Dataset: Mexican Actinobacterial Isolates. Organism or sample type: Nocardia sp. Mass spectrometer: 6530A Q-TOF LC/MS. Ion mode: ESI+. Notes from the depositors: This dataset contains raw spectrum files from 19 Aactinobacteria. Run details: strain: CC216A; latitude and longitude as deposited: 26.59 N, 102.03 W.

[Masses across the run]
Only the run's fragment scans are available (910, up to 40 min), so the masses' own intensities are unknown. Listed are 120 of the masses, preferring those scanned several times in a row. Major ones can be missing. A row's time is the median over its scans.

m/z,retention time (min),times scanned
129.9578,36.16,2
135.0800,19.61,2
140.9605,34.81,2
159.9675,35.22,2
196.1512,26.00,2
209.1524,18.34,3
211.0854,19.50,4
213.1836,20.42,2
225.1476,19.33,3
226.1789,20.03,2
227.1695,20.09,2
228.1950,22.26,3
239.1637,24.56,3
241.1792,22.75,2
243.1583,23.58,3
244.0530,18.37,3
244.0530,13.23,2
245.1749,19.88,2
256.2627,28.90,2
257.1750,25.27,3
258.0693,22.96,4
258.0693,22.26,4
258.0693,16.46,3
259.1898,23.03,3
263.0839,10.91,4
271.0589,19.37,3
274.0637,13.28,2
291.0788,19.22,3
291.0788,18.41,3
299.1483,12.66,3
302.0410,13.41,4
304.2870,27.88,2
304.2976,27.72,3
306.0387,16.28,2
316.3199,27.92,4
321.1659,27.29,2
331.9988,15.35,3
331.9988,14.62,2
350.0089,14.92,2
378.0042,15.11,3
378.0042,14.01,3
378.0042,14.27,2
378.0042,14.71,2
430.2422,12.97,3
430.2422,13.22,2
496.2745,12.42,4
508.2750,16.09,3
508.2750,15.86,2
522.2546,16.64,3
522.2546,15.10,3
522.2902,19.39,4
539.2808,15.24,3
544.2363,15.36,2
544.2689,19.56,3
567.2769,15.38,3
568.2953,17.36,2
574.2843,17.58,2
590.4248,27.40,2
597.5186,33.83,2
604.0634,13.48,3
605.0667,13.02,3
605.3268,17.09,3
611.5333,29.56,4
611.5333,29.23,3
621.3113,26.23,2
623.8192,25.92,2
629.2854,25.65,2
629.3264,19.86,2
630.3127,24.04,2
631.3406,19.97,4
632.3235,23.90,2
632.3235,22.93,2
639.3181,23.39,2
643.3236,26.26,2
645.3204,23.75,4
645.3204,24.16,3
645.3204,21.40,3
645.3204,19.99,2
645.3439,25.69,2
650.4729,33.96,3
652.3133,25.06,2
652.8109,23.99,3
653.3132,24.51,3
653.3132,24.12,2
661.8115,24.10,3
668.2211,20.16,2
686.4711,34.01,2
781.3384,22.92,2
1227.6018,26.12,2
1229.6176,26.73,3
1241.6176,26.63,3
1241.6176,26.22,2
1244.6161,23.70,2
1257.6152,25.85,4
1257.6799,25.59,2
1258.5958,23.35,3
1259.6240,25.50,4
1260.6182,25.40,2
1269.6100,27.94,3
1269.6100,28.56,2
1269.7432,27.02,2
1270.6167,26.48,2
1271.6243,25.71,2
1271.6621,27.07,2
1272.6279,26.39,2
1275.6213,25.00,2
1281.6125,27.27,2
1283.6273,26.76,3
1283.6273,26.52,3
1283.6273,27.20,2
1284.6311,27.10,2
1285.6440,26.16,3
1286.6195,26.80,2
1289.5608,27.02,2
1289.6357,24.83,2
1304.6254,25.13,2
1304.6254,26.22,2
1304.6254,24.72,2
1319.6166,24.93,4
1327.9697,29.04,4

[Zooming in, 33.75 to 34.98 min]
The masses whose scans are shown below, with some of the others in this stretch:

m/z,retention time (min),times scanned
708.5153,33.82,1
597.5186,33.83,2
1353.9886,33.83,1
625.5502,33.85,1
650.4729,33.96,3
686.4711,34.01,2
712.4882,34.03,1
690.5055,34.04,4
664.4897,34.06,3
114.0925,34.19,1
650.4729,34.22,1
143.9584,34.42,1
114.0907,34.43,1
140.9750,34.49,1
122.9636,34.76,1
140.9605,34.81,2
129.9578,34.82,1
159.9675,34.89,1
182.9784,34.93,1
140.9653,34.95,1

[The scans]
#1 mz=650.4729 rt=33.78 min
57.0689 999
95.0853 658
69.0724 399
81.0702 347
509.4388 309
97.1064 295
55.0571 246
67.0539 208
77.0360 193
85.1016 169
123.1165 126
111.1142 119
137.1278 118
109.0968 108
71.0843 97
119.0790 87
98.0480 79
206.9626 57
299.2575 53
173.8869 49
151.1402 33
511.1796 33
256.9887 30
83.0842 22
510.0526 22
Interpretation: Best ion formula, uncertain: C34H69NO8P+.
Assigned peaks:
- m/z 57.0689 C4H9+
- m/z 67.0539 C5H7+
- m/z 71.0843 C5H11+
- m/z 81.0702 C6H9+
- m/z 85.1016 C6H13+
- m/z 95.0853 C7H11+
- m/z 123.1165 C9H15+
- m/z 299.2575 C18H35O3+

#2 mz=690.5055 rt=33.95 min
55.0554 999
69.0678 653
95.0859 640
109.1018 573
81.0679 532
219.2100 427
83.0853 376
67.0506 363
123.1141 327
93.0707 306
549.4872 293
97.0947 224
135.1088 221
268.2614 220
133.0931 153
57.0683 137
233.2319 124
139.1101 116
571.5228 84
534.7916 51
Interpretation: Ion C37H73NO8P+, likely [M+H]+ of C37H72NO8P; structure open. Likely class: Glycerophospholipids.
Assigned peaks:
- m/z 55.0554 C4H7+
- m/z 57.0683 C4H9+
- m/z 69.0678 C5H9+
- m/z 81.0679 C6H9+
- m/z 83.0853 C6H11+
- m/z 93.0707 C7H9+
- m/z 95.0859 C7H11+
- m/z 109.1018 C8H13+
- m/z 139.1101 C9H15O+
- m/z 219.2100 C16H27+
- m/z 268.2614 C17H34NO+
- m/z 549.4872 C35H65O4+

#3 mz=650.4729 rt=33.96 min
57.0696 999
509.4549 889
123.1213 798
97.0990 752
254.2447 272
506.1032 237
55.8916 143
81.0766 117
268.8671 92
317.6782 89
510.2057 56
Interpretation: Lipid: PE 29:0 (C34H68NO8P, [M+H]+). Only the total of carbons and double bonds is known.
Assigned peaks:
- m/z 57.0696 C4H9+
- m/z 254.2447 C16H32NO+
- m/z 509.4549 C32H61O4+

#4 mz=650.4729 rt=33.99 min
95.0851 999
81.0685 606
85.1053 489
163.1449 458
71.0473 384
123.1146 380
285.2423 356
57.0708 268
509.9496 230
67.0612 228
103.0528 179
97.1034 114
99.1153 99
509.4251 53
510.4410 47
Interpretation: Best ion formula, uncertain: C34H69NO8P+.
Assigned peaks:
- m/z 57.0708 C4H9+
- m/z 71.0473 C4H7O+
- m/z 81.0685 C6H9+
- m/z 95.0851 C7H11+
- m/z 99.1153 C7H15+
- m/z 103.0528 C8H7+
- m/z 285.2423 C17H33O3+
- m/z 509.4251 C31H57O5+

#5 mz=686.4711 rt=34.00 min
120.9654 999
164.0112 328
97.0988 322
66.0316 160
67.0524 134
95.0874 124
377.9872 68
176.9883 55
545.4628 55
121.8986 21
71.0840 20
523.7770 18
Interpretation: Best ion formula, uncertain: C35H70NNaO8P+. Some main peaks are unassigned, so the spectrum may be mixed.

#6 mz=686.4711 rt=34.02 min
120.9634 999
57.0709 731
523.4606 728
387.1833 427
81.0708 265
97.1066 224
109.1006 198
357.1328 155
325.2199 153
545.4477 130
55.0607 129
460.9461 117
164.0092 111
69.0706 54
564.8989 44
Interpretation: Best ion formula, uncertain: C35H70NNaO8P+.

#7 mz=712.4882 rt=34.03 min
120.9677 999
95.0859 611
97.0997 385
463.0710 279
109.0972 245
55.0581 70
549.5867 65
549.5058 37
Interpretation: Ion C37H72NNaO8P+, likely [M+Na]+ of C37H72NO8P; structure open.
Assigned peaks:
- m/z 95.0859 C7H11+
- m/z 97.0997 C7H13+
- m/z 120.9677 C2H2O4P+

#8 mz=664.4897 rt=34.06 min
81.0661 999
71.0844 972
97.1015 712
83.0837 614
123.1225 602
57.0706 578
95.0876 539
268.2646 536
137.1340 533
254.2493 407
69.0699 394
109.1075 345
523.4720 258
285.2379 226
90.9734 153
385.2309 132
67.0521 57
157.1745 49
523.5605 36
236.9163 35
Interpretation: Best ion formula, uncertain: C35H71NO8P+. Likely class: Glycerophospholipids. This scan alone may not settle the call.
Assigned peaks:
- m/z 57.0706 C4H9+
- m/z 69.0699 C5H9+
- m/z 71.0844 C5H11+
- m/z 83.0837 C6H11+
- m/z 97.1015 C7H13+
- m/z 137.1340 C10H17+
- m/z 254.2493 C16H32NO+
- m/z 268.2646 C17H34NO+
- m/z 385.2309 C17H38O7P+
- m/z 523.4720 C33H63O4+

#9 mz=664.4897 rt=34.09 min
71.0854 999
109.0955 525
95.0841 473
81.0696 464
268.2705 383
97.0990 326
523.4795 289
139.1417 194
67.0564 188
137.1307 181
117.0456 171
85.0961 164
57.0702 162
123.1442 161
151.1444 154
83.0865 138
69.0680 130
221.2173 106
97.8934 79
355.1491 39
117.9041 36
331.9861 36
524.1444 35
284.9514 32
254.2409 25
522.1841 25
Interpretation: Ion formula C35H71NO8P+; adduct and structure open. Likely class: Glycerophospholipids.
Assigned peaks:
- m/z 57.0702 C4H9+
- m/z 69.0680 C5H9+
- m/z 71.0854 C5H11+
- m/z 81.0696 C6H9+
- m/z 83.0865 C6H11+
- m/z 95.0841 C7H11+
- m/z 137.1307 C10H17+

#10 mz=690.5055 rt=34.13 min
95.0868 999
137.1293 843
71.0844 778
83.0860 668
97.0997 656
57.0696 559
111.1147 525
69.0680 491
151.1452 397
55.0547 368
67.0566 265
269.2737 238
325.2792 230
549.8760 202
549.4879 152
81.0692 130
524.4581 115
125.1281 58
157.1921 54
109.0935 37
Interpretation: Ion C37H73NO8P+, likely [M+H]+ of C37H72NO8P; structure open. Likely class: Glycerophospholipids.
Assigned peaks:
- m/z 55.0547 C4H7+
- m/z 57.0696 C4H9+
- m/z 69.0680 C5H9+
- m/z 71.0844 C5H11+
- m/z 81.0692 C6H9+
- m/z 83.0860 C6H11+
- m/z 95.0868 C7H11+
- m/z 97.0997 C7H13+
- m/z 549.4879 C35H65O4+

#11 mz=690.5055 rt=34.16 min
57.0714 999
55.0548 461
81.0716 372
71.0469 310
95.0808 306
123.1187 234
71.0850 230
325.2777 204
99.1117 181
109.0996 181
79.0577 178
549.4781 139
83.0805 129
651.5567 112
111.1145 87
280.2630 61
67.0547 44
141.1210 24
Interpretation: Ion formula C37H73NO8P+; adduct and structure open. Likely class: Glycerophospholipids.
Assigned peaks:
- m/z 55.0548 C4H7+
- m/z 57.0714 C4H9+
- m/z 67.0547 C5H7+
- m/z 71.0850 C5H11+
- m/z 81.0716 C6H9+
- m/z 109.0996 C8H13+
- m/z 280.2630 C18H34NO+

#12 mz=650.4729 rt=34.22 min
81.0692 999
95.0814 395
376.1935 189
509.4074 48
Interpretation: Best ion formula, uncertain: C34H69NO8P+.
Assigned peaks:
- m/z 81.0692 C6H9+

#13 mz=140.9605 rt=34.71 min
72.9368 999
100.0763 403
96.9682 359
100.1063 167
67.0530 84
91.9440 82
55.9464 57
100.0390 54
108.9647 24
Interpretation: Likely inorganic or metal-containing ion.

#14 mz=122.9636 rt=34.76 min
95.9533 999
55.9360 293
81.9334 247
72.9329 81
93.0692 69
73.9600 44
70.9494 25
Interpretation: Likely inorganic or metal-containing ion. This scan alone may not settle the call.

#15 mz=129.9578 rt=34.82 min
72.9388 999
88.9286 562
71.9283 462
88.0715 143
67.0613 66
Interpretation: Probably not a sample metabolite as such: iron adduct ion, FeH2N4O+.

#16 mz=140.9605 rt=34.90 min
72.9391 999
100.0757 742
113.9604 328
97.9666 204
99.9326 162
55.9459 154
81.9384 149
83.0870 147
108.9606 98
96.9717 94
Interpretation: Likely inorganic or metal-containing ion.

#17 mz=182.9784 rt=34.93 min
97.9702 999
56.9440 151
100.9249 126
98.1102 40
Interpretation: Likely inorganic or metal-containing ion. This scan alone may not settle the call.

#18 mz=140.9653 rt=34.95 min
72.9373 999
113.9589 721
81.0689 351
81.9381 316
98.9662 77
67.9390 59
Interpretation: Likely inorganic or metal-containing ion. This scan alone may not settle the call.

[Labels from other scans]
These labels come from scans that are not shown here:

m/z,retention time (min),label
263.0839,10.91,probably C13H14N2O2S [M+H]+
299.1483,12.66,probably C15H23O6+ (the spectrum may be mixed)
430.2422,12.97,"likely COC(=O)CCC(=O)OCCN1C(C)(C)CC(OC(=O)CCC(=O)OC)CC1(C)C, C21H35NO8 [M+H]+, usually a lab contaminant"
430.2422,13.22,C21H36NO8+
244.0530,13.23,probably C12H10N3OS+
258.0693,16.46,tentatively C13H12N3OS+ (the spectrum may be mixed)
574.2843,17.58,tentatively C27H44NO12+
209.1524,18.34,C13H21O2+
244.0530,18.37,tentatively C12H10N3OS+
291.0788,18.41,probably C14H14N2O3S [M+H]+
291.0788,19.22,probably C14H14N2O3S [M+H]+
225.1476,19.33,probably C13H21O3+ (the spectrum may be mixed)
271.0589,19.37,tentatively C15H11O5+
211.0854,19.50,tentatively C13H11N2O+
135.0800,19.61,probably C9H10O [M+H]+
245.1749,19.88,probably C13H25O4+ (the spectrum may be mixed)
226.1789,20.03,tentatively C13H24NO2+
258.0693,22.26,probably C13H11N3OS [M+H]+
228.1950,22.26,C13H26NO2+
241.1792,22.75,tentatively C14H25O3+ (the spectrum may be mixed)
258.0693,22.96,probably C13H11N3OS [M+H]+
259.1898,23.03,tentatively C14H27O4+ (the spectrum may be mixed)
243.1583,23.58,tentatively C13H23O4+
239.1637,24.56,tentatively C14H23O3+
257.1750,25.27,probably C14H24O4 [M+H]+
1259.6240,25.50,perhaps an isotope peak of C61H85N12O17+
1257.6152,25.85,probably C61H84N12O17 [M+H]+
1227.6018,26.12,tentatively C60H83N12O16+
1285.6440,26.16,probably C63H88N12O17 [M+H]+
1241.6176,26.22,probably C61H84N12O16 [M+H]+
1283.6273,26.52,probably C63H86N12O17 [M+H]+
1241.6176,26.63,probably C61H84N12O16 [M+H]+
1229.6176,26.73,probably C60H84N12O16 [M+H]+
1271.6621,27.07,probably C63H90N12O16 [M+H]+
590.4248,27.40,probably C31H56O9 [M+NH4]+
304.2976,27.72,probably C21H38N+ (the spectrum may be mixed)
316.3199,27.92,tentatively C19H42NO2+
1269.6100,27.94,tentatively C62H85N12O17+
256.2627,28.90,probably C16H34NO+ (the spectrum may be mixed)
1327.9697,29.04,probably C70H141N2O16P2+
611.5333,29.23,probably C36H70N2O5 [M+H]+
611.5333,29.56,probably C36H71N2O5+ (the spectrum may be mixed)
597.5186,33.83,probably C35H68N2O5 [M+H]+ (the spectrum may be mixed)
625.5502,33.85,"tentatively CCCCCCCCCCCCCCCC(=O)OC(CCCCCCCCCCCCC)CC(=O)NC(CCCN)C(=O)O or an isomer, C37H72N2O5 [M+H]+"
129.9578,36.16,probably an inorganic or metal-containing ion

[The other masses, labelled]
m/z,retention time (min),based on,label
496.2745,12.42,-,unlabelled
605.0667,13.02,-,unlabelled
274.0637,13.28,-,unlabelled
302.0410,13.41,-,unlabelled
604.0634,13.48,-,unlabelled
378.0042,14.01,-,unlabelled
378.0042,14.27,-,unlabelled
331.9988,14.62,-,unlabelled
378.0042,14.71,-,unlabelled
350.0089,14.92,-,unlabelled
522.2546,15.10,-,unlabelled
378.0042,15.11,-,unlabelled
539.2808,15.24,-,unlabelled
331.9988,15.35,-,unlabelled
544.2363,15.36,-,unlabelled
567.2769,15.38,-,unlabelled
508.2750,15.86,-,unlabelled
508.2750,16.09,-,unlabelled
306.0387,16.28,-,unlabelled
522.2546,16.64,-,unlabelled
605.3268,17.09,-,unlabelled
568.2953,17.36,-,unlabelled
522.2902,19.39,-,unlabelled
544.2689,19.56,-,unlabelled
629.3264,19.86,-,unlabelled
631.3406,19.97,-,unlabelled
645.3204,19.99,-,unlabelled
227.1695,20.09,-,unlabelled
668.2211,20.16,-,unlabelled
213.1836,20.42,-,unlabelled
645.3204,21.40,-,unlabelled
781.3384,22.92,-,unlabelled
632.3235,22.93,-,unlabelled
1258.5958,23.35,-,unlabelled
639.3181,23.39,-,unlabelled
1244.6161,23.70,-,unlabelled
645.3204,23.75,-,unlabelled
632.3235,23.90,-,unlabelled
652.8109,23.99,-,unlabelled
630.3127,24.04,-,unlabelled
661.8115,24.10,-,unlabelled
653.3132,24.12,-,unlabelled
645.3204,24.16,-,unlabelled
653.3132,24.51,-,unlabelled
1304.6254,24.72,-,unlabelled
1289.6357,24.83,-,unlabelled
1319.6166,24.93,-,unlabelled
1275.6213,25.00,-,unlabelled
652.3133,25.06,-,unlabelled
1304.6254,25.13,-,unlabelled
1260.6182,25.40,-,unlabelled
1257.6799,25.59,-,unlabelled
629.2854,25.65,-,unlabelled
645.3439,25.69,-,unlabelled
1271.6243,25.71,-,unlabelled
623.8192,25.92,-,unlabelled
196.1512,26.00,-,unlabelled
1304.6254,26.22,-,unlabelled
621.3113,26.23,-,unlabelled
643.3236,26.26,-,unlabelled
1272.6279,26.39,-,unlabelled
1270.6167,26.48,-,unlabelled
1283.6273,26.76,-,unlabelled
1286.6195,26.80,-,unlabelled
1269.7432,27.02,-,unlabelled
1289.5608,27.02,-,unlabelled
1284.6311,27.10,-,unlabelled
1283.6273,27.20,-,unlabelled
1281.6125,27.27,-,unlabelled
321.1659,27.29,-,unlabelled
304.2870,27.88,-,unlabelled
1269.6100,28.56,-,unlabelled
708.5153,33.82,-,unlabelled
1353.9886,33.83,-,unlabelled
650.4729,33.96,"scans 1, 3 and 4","PE 29:0, C34H68NO8P [M+H]+"
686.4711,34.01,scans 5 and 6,tentatively C35H70NNaO8P+ (the spectrum may be mixed)
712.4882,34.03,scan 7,probably C37H72NO8P [M+Na]+
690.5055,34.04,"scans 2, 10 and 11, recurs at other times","probably C37H72NO8P [M+H]+ (perhaps background, or a peak's tail)"
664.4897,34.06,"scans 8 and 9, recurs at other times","tentatively C35H71NO8P+ (perhaps background, or a peak's tail)"
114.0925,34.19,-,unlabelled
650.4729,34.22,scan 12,tentatively C34H69NO8P+
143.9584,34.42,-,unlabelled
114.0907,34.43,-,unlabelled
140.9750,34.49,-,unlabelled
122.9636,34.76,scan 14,probably an inorganic or metal-containing ion
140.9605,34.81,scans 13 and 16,probably an inorganic or metal-containing ion
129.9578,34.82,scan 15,probably an iron adduct ion
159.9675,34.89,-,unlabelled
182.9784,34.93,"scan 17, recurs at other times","probably an inorganic or metal-containing ion (perhaps background, or a peak's tail)"
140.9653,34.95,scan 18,probably an inorganic or metal-containing ion
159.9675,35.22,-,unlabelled